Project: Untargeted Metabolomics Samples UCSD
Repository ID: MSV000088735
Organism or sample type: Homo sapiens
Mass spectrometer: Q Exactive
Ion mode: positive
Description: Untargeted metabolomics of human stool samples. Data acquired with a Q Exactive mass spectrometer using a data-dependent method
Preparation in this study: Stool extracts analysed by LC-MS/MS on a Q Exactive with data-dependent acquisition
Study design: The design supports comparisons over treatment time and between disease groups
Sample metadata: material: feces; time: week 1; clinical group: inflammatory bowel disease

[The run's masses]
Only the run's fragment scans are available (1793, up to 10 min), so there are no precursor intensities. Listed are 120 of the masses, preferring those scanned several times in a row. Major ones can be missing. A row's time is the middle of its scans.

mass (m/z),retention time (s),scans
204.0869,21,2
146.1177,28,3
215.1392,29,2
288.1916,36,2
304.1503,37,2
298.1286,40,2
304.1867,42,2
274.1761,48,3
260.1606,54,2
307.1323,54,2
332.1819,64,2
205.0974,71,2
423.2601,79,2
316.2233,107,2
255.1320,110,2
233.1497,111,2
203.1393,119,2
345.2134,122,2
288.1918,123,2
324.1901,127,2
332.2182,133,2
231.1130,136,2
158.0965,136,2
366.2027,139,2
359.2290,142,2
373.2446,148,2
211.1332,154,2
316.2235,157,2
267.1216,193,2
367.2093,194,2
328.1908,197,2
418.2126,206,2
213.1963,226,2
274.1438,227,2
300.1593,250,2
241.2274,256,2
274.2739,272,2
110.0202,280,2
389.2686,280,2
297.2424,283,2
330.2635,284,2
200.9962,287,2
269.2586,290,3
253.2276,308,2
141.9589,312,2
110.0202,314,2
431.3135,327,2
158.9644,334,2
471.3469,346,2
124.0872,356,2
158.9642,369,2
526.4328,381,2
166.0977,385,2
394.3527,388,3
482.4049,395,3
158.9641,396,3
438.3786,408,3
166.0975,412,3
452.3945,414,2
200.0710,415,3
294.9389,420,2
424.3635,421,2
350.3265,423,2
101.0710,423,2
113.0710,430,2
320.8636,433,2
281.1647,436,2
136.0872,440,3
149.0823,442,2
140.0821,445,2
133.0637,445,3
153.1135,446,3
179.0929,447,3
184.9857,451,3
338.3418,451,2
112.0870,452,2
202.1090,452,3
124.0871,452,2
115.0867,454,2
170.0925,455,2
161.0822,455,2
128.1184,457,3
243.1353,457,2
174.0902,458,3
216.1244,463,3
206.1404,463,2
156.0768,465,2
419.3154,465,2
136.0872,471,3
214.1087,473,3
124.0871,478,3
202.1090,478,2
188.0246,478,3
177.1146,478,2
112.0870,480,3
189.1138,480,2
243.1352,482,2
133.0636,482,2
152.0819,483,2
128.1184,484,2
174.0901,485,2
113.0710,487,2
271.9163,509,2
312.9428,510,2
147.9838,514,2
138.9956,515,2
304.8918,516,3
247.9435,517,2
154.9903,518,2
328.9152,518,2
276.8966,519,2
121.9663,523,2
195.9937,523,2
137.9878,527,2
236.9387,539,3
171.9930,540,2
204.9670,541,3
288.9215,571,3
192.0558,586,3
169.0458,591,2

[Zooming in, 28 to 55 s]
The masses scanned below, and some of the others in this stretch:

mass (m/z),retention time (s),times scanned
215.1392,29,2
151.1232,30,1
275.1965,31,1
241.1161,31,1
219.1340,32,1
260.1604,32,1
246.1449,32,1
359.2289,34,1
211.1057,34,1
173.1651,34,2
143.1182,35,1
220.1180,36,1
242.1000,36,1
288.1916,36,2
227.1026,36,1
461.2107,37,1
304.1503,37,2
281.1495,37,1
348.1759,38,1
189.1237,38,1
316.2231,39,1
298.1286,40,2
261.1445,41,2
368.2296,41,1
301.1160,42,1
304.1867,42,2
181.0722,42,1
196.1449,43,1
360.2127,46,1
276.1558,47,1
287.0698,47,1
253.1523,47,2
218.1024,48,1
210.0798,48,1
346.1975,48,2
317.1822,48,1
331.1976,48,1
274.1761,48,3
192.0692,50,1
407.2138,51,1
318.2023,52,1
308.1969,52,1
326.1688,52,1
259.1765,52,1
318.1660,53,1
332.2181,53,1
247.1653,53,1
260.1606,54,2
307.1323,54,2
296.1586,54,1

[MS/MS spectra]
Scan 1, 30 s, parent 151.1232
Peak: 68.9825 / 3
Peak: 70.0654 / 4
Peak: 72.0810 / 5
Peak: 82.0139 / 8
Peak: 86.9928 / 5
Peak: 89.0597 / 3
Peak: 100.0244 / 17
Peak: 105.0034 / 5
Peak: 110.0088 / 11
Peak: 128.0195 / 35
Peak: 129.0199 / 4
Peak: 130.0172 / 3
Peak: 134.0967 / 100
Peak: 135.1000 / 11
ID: Tentative composition C9H15N2+. This spectrum alone may not be enough to confirm it.
Peak assignments:
  70.0654 C4H8N+ loss of C5H7N
  72.0810 C4H10N+ loss of C5H5N
  134.0967 C9H12N+ loss of NH3

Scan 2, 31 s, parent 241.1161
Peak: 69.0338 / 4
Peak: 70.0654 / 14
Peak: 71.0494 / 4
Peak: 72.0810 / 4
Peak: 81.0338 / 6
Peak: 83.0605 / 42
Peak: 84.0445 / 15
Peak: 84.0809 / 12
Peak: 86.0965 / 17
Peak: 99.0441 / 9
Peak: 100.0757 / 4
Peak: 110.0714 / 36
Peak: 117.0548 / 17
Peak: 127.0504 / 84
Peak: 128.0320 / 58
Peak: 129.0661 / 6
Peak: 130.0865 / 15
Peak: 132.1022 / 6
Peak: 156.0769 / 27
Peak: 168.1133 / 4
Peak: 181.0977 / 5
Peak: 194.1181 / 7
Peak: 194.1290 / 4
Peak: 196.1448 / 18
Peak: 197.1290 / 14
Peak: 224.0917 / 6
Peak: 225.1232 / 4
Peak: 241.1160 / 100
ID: Ion C9H18N2NaO4+, likely [M+Na]+ of C9H18N2O4; structure open.
Peak assignments:
  69.0338 C4H5O+
  70.0654 C4H8N+
  71.0494 C4H7O+
  72.0810 C4H10N+
  81.0338 C5H5O+
  83.0605 C4H7N2+
  84.0445 C4H6NO+
  84.0809 C5H10N+
  86.0965 C5H12N+
  99.0441 C5H7O2+
  100.0757 C5H10NO+
  117.0548 C5H9O3+
  127.0504 C5H7N2O2+
  128.0320 C3H7NNaO3+
  129.0661 C5H9N2O2+
  130.0865 C6H12NO2+
  132.1022 C6H14NO2+
  181.0977 C9H13N2O2+
  241.1160 C9H18N2NaO4+ precursor

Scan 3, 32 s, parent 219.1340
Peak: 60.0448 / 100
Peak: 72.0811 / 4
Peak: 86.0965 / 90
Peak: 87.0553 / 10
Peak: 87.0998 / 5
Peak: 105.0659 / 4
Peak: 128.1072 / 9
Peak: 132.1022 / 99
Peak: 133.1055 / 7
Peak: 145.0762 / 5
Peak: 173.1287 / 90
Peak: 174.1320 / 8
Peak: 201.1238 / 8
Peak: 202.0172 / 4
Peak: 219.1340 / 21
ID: Comes out with scan 2, and the two masses fit one molecule, C9H18N2O4, as [M+Na]+ there and [M+H]+ here. Neutral formula C9H18N2O4 ([M+H]+); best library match Serylleucine, SMILES CC(C)CC(NC(=O)C(N)CO)C(=O)O. Isomers are not excluded.
Peak assignments:
  60.0448 C2H6NO+
  72.0811 C4H10N+
  86.0965 C5H12N+
  87.0553 C3H7N2O+
  105.0659 C3H9N2O2+
  128.1072 C7H14NO+ loss of C2H5NO3
  132.1022 C6H14NO2+ loss of C3H5NO2
  173.1287 C8H17N2O2+ loss of CH2O2
  201.1238 C9H17N2O3+ loss of H2O
  219.1340 C9H19N2O4+ precursor

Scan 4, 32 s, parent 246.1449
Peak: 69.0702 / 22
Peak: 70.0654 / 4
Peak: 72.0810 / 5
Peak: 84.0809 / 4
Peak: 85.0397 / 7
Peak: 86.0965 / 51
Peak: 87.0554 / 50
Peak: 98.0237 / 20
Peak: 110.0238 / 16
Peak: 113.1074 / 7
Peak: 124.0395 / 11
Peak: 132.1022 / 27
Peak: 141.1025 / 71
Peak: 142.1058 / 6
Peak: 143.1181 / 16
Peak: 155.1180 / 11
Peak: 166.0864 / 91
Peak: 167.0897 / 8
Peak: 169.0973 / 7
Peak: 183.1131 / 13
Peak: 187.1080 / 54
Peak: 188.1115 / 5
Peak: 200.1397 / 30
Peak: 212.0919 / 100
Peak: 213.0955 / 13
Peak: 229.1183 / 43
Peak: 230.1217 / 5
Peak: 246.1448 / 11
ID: Ion C10H20N3O4+, likely [M+H]+ of C10H19N3O4; structure open. Likely class: Carboxylic acids and derivatives.
Peak assignments:
  69.0702 C5H9+
  70.0654 C4H8N+
  72.0810 C4H10N+
  84.0809 C5H10N+
  85.0397 C3H5N2O+
  86.0965 C5H12N+
  87.0554 C3H7N2O+
  98.0237 C4H4NO2+
  110.0238 C5H4NO2+
  113.1074 C6H13N2+
  124.0395 C6H6NO2+
  132.1022 C6H14NO2+
  141.1025 C7H13N2O+
  143.1181 C7H15N2O+
  155.1180 C8H15N2O+ loss of C2H5NO3
  166.0864 C9H12NO2+
  169.0973 C8H13N2O2+ loss of C2H7NO2
  183.1131 C9H15N2O2+ loss of CH5NO2
  187.1080 C8H15N2O3+ loss of C2H5NO
  200.1397 C9H18N3O2+ loss of CH2O2
  229.1183 C10H17N2O4+ loss of NH3
  246.1448 C10H20N3O4+ precursor
Structure candidates for C10H19N3O4 [M+H]+, most likely first:
  Asparaginyl-Isoleucine, CCC(C)C(NC(=O)C(N)CC(N)=O)C(=O)O: 0.18
  Asn-Leu, CC(C)CC(NC(=O)C(N)CC(N)=O)C(=O)O: 0.04
  something else: 0.78

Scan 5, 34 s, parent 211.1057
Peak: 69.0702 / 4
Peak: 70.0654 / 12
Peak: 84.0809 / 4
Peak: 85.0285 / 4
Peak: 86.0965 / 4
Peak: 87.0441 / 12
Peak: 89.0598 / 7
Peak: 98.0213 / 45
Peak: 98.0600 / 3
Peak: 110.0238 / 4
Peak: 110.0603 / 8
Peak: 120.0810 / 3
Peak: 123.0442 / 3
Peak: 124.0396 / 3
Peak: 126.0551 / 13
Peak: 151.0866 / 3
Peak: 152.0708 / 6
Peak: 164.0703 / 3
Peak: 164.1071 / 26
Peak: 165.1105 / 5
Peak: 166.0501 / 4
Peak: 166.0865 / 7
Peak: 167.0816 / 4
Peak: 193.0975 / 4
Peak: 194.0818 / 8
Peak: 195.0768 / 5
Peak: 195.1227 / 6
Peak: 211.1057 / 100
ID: Ion C8H16N2NaO3+, likely [M+Na]+ of C8H16N2O3; structure open. Likely class: Carboxylic acids and derivatives. This scan alone may not settle the call.
Peak assignments:
  69.0702 C5H9+
  70.0654 C4H8N+
  84.0809 C5H10N+
  85.0285 C4H5O2+
  86.0965 C5H12N+
  87.0441 C4H7O2+
  89.0598 C4H9O2+
  98.0213 C2H5NNaO2+
  98.0600 C5H8NO+
  110.0238 C5H4NO2+
  110.0603 C6H8NO+
  120.0810 C8H10N+
  123.0442 C7H7O2+
  124.0396 C6H6NO2+
  126.0551 C6H8NO2+
  151.0866 C8H11N2O+
  152.0708 C8H10NO2+
  211.1057 C8H16N2NaO3+ precursor

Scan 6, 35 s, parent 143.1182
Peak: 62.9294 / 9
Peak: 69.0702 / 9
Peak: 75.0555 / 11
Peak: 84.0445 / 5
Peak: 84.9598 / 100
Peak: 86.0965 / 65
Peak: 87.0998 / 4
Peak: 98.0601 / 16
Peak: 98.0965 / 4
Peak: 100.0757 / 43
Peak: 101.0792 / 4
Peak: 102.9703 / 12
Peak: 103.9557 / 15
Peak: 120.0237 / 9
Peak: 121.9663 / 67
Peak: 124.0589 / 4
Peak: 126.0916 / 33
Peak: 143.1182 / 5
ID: Tentative composition C7H15N2O+. Possibly formed in the source. Much of the strong signal is not assigned to this ion.

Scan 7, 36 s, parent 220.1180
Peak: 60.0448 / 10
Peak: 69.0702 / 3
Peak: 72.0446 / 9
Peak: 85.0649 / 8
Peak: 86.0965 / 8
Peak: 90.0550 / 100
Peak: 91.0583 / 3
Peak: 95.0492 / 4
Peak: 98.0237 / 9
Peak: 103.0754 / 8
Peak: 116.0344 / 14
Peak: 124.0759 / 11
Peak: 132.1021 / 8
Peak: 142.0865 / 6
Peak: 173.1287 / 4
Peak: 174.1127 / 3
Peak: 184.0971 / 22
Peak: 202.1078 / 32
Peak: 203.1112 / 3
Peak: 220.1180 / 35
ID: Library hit: pantothenic acid; C9H17NO5; [M+H]+; O=C(O)CCNC(=O)C(O)C(C)(C)CO.
Peak assignments:
  69.0702 C5H9+
  72.0446 C3H6NO+
  85.0649 C5H9O+
  86.0965 C5H12N+
  90.0550 C3H8NO2+
  95.0492 C6H7O+
  98.0237 C4H4NO2+
  103.0754 C5H11O2+ (*C(O)C(C)(C)CO)
  116.0344 C4H6NO3+ (*C(=O)NCCC(=O)O)
  124.0759 C7H10NO+
  142.0865 C7H12NO2+ loss of C2H6O3
  174.1127 C8H16NO3+ loss of CH2O2
  184.0971 C9H14NO3+ loss of 2 H2O
  202.1078 C9H16NO4+ loss of H2O
  220.1180 C9H18NO5+ precursor

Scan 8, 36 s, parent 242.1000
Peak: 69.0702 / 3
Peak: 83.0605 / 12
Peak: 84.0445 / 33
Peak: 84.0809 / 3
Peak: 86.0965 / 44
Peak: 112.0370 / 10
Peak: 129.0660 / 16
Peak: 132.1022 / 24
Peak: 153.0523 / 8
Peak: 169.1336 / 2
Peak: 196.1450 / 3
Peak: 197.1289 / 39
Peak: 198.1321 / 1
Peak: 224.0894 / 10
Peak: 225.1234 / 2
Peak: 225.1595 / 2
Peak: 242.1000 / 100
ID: Elutes with scan 7, and the two masses fit one molecule, C9H17NO5, as [M+H]+ there and [M+Na]+ here. Tentatively pantothenic acid, CC(C)(CO)C(O)C(=O)NCCC(=O)O (C9H17NO5, [M+Na]+).
Peak assignments:
  69.0702 C5H9+
  84.0445 C4H6NO+
  84.0809 C5H10N+
  86.0965 C5H12N+
  112.0370 C3H7NNaO2+
  132.1022 C6H14NO2+
  153.0523 C6H10NaO3+ loss of C3H7NO2
  224.0894 C9H15NNaO4+ loss of H2O
  242.1000 C9H17NNaO5+ precursor
Structure candidates for C9H17NO5 [M+Na]+, most likely first:
  pantothenic acid, CC(C)(CO)C(O)C(=O)NCCC(=O)O: 0.60
  something else: 0.40

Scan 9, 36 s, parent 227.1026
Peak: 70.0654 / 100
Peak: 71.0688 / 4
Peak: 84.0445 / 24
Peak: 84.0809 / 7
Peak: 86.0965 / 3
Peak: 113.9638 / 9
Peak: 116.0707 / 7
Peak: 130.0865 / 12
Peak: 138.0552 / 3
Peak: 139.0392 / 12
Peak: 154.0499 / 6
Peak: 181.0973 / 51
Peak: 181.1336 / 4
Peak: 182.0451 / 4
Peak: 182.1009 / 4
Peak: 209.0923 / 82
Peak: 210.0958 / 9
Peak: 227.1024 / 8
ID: [M+H]+ of C10H14N2O4; a weak lead is Cyclo(Pro-Glu), O=C(O)CCC1NC(=O)C2CCCN2C1=O or something close to it. Likely class: Carboxylic acids and derivatives.
Peak assignments:
  70.0654 C4H8N+
  84.0445 C4H6NO+
  84.0809 C5H10N+
  116.0707 C5H10NO2+
  130.0865 C6H12NO2+ loss of C4H3NO2
  139.0392 C7H7O3+ loss of C3H8N2O
  154.0499 C7H8NO3+ loss of C3H7NO
  181.0973 C9H13N2O2+ loss of CH2O2
  182.0451 C8H8NO4+ loss of C2H7N
  209.0923 C10H13N2O3+ loss of H2O
  227.1024 C10H15N2O4+ precursor

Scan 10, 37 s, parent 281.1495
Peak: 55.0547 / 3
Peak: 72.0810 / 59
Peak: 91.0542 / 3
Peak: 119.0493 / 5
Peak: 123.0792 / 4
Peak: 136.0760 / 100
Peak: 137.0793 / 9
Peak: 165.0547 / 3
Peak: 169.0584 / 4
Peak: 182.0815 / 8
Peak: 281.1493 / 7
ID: [M+H]+ of C14H20N2O4; a weak lead is Val-Tyr, CC(C)C(N)C(=O)NC(Cc1ccc(O)cc1)C(=O)O or something close to it. Likely class: Carboxylic acids and derivatives.
Peak assignments:
  72.0810 C4H10N+
  119.0493 C8H7O+
  136.0760 C8H10NO+
  182.0815 C9H12NO3+ loss of C5H9NO
  281.1493 C14H21N2O4+ precursor
Structure candidates for C14H20N2O4 [M+H]+, most likely first:
  Val-Tyr, CC(C)C(N)C(=O)NC(Cc1ccc(O)cc1)C(=O)O: 0.22
  Tyrosyl-Valine, CC(C)C(NC(=O)C(N)Cc1ccc(O)cc1)C(=O)O: 0.05
  something else: 0.73

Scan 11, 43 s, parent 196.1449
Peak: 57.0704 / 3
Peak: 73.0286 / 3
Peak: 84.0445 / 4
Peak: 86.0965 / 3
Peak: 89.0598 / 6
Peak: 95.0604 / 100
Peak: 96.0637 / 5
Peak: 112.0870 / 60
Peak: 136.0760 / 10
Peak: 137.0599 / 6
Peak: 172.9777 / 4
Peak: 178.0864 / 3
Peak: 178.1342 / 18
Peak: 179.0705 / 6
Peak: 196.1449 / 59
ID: Ion C10H18N3O+, likely [M+H]+ of C10H17N3O; structure open. Likely class: Fatty Acyls.
Peak assignments:
  84.0445 C4H6NO+
  95.0604 C5H7N2+
  112.0870 C5H10N3+ loss of C5H8O
  136.0760 C8H10NO+ loss of C2H8N2
  178.1342 C10H16N3+ loss of H2O
  196.1449 C10H18N3O+ precursor

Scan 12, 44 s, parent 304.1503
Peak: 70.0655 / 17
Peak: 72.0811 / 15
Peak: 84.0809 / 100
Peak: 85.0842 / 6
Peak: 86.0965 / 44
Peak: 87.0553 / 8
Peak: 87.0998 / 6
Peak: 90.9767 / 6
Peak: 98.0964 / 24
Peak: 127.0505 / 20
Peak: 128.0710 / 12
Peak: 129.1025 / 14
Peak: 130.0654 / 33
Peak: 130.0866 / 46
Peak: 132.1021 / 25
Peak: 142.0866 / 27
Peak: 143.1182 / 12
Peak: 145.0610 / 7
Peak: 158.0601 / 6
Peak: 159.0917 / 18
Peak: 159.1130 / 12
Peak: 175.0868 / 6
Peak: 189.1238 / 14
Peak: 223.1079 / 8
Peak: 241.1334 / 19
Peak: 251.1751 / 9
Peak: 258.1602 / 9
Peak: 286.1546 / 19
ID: Ion C12H22N3O6+, likely [M+H]+ of C12H21N3O6; structure open.
Peak assignments:
  70.0655 C4H8N+
  72.0811 C4H10N+
  84.0809 C5H10N+
  86.0965 C5H12N+
  87.0553 C3H7N2O+
  98.0964 C6H12N+
  127.0505 C5H7N2O2+
  128.0710 C6H10NO2+
  129.1025 C6H13N2O+
  130.0654 C9H8N+
  130.0866 C6H12NO2+
  132.1021 C6H14NO2+
  142.0866 C7H12NO2+
  143.1182 C7H15N2O+
  145.0610 C5H9N2O3+
  158.0601 C10H8NO+
  159.0917 C10H11N2+
  159.1130 C7H15N2O2+
  175.0868 C10H11N2O+
  189.1238 C8H17N2O3+
  223.1079 C11H15N2O3+

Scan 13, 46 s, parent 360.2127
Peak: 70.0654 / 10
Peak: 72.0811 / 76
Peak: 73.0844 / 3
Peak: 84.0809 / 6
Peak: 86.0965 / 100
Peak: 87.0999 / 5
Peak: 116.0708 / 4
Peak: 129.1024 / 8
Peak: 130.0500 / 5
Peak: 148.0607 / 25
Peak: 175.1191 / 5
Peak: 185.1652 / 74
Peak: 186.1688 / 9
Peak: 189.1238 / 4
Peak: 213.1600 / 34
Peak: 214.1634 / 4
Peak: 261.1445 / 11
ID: Ion C16H30N3O6+, likely [M+H]+ of C16H29N3O6; structure open. Likely class: Polypeptides.
Peak assignments:
  70.0654 C4H8N+
  72.0811 C4H10N+
  84.0809 C5H10N+
  86.0965 C5H12N+
  116.0708 C5H10NO2+
  129.1024 C6H13N2O+
  130.0500 C5H8NO3+
  148.0607 C5H10NO4+
  185.1652 C10H21N2O+
  213.1600 C11H21N2O2+
  261.1445 C11H21N2O5+ loss of C5H9NO
Structure candidates for C16H29N3O6 [M+H]+, most likely first:
  Ile-Val-Glu, CCC(C)C(N)C(=O)NC(C(=O)NC(CCC(=O)O)C(=O)O)C(C)C: 0.48
  Leu-Val-Glu, CC(C)CC(N)C(=O)NC(C(=O)NC(CCC(=O)O)C(=O)O)C(C)C: 0.06
  Val-Ile-Glu, CCC(C)C(NC(=O)C(N)C(C)C)C(=O)NC(CCC(=O)O)C(=O)O: 0.04
  something else: 0.42

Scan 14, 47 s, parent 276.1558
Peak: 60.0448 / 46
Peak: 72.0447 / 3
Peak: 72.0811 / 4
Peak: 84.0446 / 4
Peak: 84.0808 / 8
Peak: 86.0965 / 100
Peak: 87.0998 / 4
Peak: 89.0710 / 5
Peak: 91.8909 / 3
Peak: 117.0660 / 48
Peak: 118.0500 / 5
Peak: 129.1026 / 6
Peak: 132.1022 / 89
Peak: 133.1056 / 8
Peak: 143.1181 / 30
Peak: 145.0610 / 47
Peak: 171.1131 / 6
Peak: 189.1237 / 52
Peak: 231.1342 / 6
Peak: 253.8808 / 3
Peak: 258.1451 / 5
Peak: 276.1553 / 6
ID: Ion C11H22N3O5+, likely [M+H]+ of C11H21N3O5; structure open. Likely class: Carboxylic acids and derivatives.
Peak assignments:
  60.0448 C2H6NO+
  84.0808 C5H10N+
  86.0965 C5H12N+
  89.0710 C3H9N2O+
  117.0660 C4H9N2O2+
  118.0500 C4H8NO3+
  129.1026 C6H13N2O+
  132.1022 C6H14NO2+
  143.1181 C7H15N2O+
  145.0610 C5H9N2O3+
  171.1131 C8H15N2O2+
  189.1237 C8H17N2O3+ loss of C3H5NO2
  231.1342 C10H19N2O4+ loss of CH3NO
  258.1451 C11H20N3O4+ loss of H2O
  276.1553 C11H22N3O5+ precursor
Structure candidates for C11H21N3O5 [M+H]+, most likely first:
  Ser-Gly-Leu, CC(C)CC(NC(=O)CNC(=O)C(N)CO)C(=O)O: 0.45
  Ser-Gly-Ile, CCC(C)C(NC(=O)CNC(=O)C(N)CO)C(=O)O: 0.05
  something else: 0.50

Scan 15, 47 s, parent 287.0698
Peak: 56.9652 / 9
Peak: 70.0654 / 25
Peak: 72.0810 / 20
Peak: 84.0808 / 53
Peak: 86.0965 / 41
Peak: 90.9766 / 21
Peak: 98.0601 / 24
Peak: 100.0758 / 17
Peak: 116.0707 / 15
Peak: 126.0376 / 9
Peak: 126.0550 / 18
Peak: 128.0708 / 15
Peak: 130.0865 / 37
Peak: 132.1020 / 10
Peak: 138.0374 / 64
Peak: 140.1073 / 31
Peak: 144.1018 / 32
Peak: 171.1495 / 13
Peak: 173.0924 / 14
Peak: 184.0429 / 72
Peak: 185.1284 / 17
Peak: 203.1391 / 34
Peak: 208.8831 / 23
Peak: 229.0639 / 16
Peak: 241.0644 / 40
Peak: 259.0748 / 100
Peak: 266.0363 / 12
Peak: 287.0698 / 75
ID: Ion C11H15N2O5S+, likely [M+H]+ of C11H14N2O5S; structure open.
Peak assignments:
  70.0654 C4H8N+
  72.0810 C4H10N+
  84.0808 C5H10N+
  86.0965 C5H12N+
  98.0601 C5H8NO+
  100.0758 C5H10NO+
  116.0707 C5H10NO2+
  126.0376 C6H8NS+
  126.0550 C6H8NO2+
  128.0708 C6H10NO2+
  130.0865 C6H12NO2+
  138.0374 C7H8NS+
  140.1073 C8H14NO+
  173.0924 C7H13N2O3+
  184.0429 C8H10NO2S+
  229.0639 C9H13N2O3S+ loss of C2H2O2
  241.0644 C10H13N2O3S+ loss of CH2O2
  259.0748 C10H15N2O4S+ loss of CO
  287.0698 C11H15N2O5S+ precursor

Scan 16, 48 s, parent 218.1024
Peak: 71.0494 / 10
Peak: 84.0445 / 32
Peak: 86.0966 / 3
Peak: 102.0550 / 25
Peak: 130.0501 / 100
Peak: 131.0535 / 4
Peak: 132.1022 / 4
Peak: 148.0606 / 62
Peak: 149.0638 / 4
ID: C9H15NO5, [M+H]+, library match (level 2). SMILES CCCC(=O)NC(CCC(=O)O)C(=O)O.
Peak assignments:
  71.0494 C4H7O+ (*C(=O)CCC)
  84.0445 C4H6NO+
  102.0550 C4H8NO2+
  130.0501 C5H8NO3+ loss of C4H8O2
  132.1022 C6H14NO2+ loss of C3H2O3
  148.0606 C5H10NO4+ (*NC(CCC(=O)O)C(=O)O)

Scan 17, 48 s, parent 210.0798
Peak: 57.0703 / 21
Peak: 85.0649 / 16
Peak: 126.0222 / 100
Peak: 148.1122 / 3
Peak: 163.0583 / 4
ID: Ion C7H16NO4S+, likely [M+H]+ of C7H15NO4S; structure open. Likely class: Fatty Acyls.
Peak assignments:
  57.0703 C4H9+
  85.0649 C5H9O+
  126.0222 C2H8NO3S+ loss of C5H8O

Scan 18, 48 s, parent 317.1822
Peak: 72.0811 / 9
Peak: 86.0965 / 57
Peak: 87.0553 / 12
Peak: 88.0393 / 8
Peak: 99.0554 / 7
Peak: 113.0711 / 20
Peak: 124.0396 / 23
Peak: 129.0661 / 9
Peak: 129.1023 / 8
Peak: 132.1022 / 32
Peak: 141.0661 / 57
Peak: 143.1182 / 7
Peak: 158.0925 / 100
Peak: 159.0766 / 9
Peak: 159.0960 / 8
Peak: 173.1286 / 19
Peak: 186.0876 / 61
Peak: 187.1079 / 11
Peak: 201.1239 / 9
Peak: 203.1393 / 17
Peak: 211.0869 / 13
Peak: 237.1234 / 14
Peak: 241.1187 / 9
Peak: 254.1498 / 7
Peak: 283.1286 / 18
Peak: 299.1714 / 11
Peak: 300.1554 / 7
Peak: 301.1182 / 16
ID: Ion C13H25N4O5+, likely [M+H]+ of C13H24N4O5; structure open. Likely class: Polypeptides.
Peak assignments:
  72.0811 C4H10N+
  86.0965 C5H12N+
  87.0553 C3H7N2O+
  88.0393 C3H6NO2+
  99.0554 C4H7N2O+
  113.0711 C5H9N2O+
  124.0396 C6H6NO2+
  129.0661 C5H9N2O2+
  129.1023 C6H13N2O+
  132.1022 C6H14NO2+
  141.0661 C6H9N2O2+
  143.1182 C7H15N2O+
  158.0925 C6H12N3O2+
  159.0766 C6H11N2O3+
  173.1286 C8H17N2O2+
  186.0876 C7H12N3O3+
  187.1079 C8H15N2O3+
  201.1239 C9H17N2O3+
  203.1393 C9H19N2O3+
  237.1234 C12H17N2O3+
  241.1187 C11H17N2O4+ loss of C2H8N2O
  254.1498 C12H20N3O3+ loss of CH5NO2
  299.1714 C13H23N4O4+ loss of H2O
  300.1554 C13H22N3O5+ loss of NH3
Structure candidates for C13H24N4O5 [M+H]+, most likely first:
  Asn-Ala-Ile, CCC(C)C(NC(=O)C(C)NC(=O)C(N)CC(N)=O)C(=O)O: 0.11
  Asn-Ala-Leu, CC(C)CC(NC(=O)C(C)NC(=O)C(N)CC(N)=O)C(=O)O: 0.11
  something else: 0.78

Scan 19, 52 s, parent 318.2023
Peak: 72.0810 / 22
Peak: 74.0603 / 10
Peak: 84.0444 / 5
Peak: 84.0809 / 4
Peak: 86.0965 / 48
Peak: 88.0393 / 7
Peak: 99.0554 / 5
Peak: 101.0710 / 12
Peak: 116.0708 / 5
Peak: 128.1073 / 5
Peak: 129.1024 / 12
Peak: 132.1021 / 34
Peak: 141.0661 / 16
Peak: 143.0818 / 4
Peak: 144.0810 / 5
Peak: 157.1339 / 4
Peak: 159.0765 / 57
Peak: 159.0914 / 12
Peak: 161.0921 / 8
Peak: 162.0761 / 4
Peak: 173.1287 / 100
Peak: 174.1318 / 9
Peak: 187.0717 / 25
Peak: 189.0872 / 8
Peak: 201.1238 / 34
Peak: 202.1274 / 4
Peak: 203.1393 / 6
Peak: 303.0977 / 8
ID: Ion C14H28N3O5+, likely [M+H]+ of C14H27N3O5; structure open. Likely class: Polypeptides.
Peak assignments:
  72.0810 C4H10N+
  74.0603 C3H8NO+
  84.0444 C4H6NO+
  86.0965 C5H12N+
  88.0393 C3H6NO2+
  99.0554 C4H7N2O+
  101.0710 C4H9N2O+
  116.0708 C5H10NO2+
  128.1073 C7H14NO+
  129.1024 C6H13N2O+
  132.1021 C6H14NO2+
  141.0661 C6H9N2O2+
  143.0818 C6H11N2O2+
  144.0810 C10H10N+
  157.1339 C8H17N2O+
  159.0765 C6H11N2O3+
  159.0914 C10H11N2+
  161.0921 C6H13N2O3+
  173.1287 C8H17N2O2+
  187.0717 C7H11N2O4+
  189.0872 C7H13N2O4+
  201.1238 C9H17N2O3+
  203.1393 C9H19N2O3+
Structure candidates for C14H27N3O5 [M+H]+, most likely first:
  Thr-Val-Val, CC(C)C(NC(=O)C(NC(=O)C(N)C(C)O)C(C)C)C(=O)O: 0.16
  Ser-Leu-Val, CC(C)CC(NC(=O)C(N)CO)C(=O)NC(C(=O)O)C(C)C: 0.03
  something else: 0.81

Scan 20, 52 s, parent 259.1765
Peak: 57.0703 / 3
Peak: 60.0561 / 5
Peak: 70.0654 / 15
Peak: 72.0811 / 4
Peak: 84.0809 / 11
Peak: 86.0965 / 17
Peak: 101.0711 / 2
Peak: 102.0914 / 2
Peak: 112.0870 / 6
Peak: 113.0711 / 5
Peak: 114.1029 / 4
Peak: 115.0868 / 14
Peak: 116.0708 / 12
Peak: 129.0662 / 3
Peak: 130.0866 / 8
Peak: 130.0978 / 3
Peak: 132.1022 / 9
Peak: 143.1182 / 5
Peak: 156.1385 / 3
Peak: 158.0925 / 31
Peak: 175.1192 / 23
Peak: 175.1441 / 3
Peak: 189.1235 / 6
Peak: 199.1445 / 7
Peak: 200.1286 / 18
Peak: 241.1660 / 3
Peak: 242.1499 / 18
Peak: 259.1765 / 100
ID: C11H22N4O3, [M+H]+: Arg-C5:0 or an isomer (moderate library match). CCCCC(=O)NC(CCCNC(=N)N)C(=O)O.
Peak assignments:
  57.0703 C4H9+
  70.0654 C4H8N+
  72.0811 C4H10N+
  86.0965 C5H12N+
  102.0914 C5H12NO+
  112.0870 C5H10N3+
  113.0711 C5H9N2O+
  114.1029 C5H12N3+
  115.0868 C5H11N2O+
  116.0708 C5H10NO2+
  130.0978 C5H12N3O+
  156.1385 C9H18NO+
  158.0925 C6H12N3O2+
  175.1192 C6H15N4O2+ loss of C5H8O
  199.1445 C10H19N2O2+ loss of CH4N2O
  200.1286 C10H18NO3+ loss of CH5N3
  241.1660 C11H21N4O2+ loss of H2O
  242.1499 C11H20N3O3+ loss of NH3
  259.1765 C11H23N4O3+ precursor

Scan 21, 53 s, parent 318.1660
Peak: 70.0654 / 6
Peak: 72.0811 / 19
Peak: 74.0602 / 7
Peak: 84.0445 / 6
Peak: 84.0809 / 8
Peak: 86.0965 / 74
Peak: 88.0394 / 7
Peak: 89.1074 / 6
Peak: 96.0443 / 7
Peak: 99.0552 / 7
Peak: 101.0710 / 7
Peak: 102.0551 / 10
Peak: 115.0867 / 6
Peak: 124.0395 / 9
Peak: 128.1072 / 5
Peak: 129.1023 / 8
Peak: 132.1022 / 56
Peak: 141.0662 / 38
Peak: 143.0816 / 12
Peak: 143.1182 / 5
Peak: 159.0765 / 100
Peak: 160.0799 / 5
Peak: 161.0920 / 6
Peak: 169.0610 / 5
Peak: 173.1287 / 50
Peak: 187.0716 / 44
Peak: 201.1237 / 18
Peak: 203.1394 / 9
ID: Ion C13H24N3O6+, likely [M+H]+ of C13H23N3O6; structure open.
Peak assignments:
  70.0654 C4H8N+
  72.0811 C4H10N+
  74.0602 C3H8NO+
  84.0445 C4H6NO+
  84.0809 C5H10N+
  86.0965 C5H12N+
  88.0394 C3H6NO2+
  89.1074 C4H13N2+
  96.0443 C5H6NO+
  99.0552 C4H7N2O+
  101.0710 C4H9N2O+
  102.0551 C4H8NO2+
  115.0867 C5H11N2O+
  124.0395 C6H6NO2+
  128.1072 C7H14NO+
  129.1023 C6H13N2O+
  132.1022 C6H14NO2+
  141.0662 C6H9N2O2+
  143.0816 C6H11N2O2+
  143.1182 C7H15N2O+
  159.0765 C6H11N2O3+
  161.0920 C6H13N2O3+
  169.0610 C7H9N2O3+
  173.1287 C8H17N2O2+
  187.0716 C7H11N2O4+
  201.1237 C9H17N2O3+
  203.1394 C9H19N2O3+

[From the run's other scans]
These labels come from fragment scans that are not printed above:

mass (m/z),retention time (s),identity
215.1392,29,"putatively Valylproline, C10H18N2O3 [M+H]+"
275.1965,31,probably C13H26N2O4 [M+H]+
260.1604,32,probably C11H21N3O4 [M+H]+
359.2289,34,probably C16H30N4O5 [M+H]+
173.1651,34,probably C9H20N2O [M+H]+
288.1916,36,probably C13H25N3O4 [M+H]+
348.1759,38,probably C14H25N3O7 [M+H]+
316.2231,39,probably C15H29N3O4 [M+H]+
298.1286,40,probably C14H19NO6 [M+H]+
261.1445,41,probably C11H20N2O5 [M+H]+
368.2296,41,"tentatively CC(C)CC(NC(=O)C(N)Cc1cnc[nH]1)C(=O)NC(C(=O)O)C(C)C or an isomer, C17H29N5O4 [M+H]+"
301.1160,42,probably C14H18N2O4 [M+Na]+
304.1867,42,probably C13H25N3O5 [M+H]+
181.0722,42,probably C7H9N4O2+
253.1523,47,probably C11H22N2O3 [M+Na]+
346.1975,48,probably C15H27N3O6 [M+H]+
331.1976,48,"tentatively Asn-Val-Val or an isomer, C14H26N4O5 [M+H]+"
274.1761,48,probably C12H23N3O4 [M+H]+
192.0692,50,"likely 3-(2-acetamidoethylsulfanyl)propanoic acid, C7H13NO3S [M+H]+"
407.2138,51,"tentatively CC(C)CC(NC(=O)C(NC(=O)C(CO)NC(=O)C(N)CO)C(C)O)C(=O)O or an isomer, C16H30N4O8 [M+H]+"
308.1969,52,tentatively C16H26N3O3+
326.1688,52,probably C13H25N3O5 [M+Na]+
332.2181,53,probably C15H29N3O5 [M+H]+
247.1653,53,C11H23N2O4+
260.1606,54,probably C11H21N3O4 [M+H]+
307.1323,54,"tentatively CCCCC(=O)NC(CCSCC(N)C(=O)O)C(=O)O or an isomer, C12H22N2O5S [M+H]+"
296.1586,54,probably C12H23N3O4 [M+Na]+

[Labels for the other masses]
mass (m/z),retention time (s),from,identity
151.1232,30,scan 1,tentatively C9H15N2+
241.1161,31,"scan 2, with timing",probably [M+Na]+ of the molecule that gives 219.1340 (putatively Serylleucine or an isomer)
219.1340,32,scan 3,"putatively Serylleucine or an isomer, C9H18N2O4 [M+H]+"
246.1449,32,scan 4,probably C10H19N3O4 [M+H]+
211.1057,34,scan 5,probably C8H16N2O3 [M+Na]+
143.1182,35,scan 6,tentatively C7H15N2O+ (the spectrum may be mixed)
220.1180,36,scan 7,"putatively pantothenic acid, C9H17NO5 [M+H]+"
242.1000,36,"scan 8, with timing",probably [M+Na]+ of the molecule that gives 220.1180 (putatively pantothenic acid)
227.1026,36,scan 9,"tentatively Cyclo(Pro-Glu) or an isomer, C10H14N2O4 [M+H]+"
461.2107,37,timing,probably [2M+Na]+ of the molecule that gives 220.1180 (putatively pantothenic acid)
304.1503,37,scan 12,probably C12H21N3O6 [M+H]+
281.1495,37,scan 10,"tentatively Val-Tyr or an isomer, C14H20N2O4 [M+H]+"
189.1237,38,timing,probably [M+H]+ of the molecule that gives 211.1057 (C8H16N2O3)
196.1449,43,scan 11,probably C10H17N3O [M+H]+
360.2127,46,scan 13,probably C16H29N3O6 [M+H]+
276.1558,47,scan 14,probably C11H21N3O5 [M+H]+
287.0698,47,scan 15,probably C11H14N2O5S [M+H]+
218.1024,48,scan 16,"putatively CCCC(=O)NC(CCC(=O)O)C(=O)O, C9H15NO5 [M+H]+"
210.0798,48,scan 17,probably C7H15NO4S [M+H]+
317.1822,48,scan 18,probably C13H24N4O5 [M+H]+
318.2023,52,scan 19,probably C14H27N3O5 [M+H]+
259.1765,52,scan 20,"tentatively Arg-C5:0 or an isomer, C11H22N4O3 [M+H]+"
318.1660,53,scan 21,probably C13H23N3O6 [M+H]+

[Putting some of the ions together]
- At 32 s, 2 masses probably come from one molecule, putatively Serylleucine or an isomer (C9H18N2O4): 219.1340 [M+H]+ and 241.1161 [M+Na]+.
- At 34 s, 2 masses probably come from one molecule, C8H16N2O3: 211.1057 [M+Na]+ and 189.1237 [M+H]+.
- At 36 s, 3 masses probably come from one molecule, putatively pantothenic acid (C9H17NO5): 220.1180 [M+H]+, 242.1000 [M+Na]+ and 461.2107 [2M+Na]+.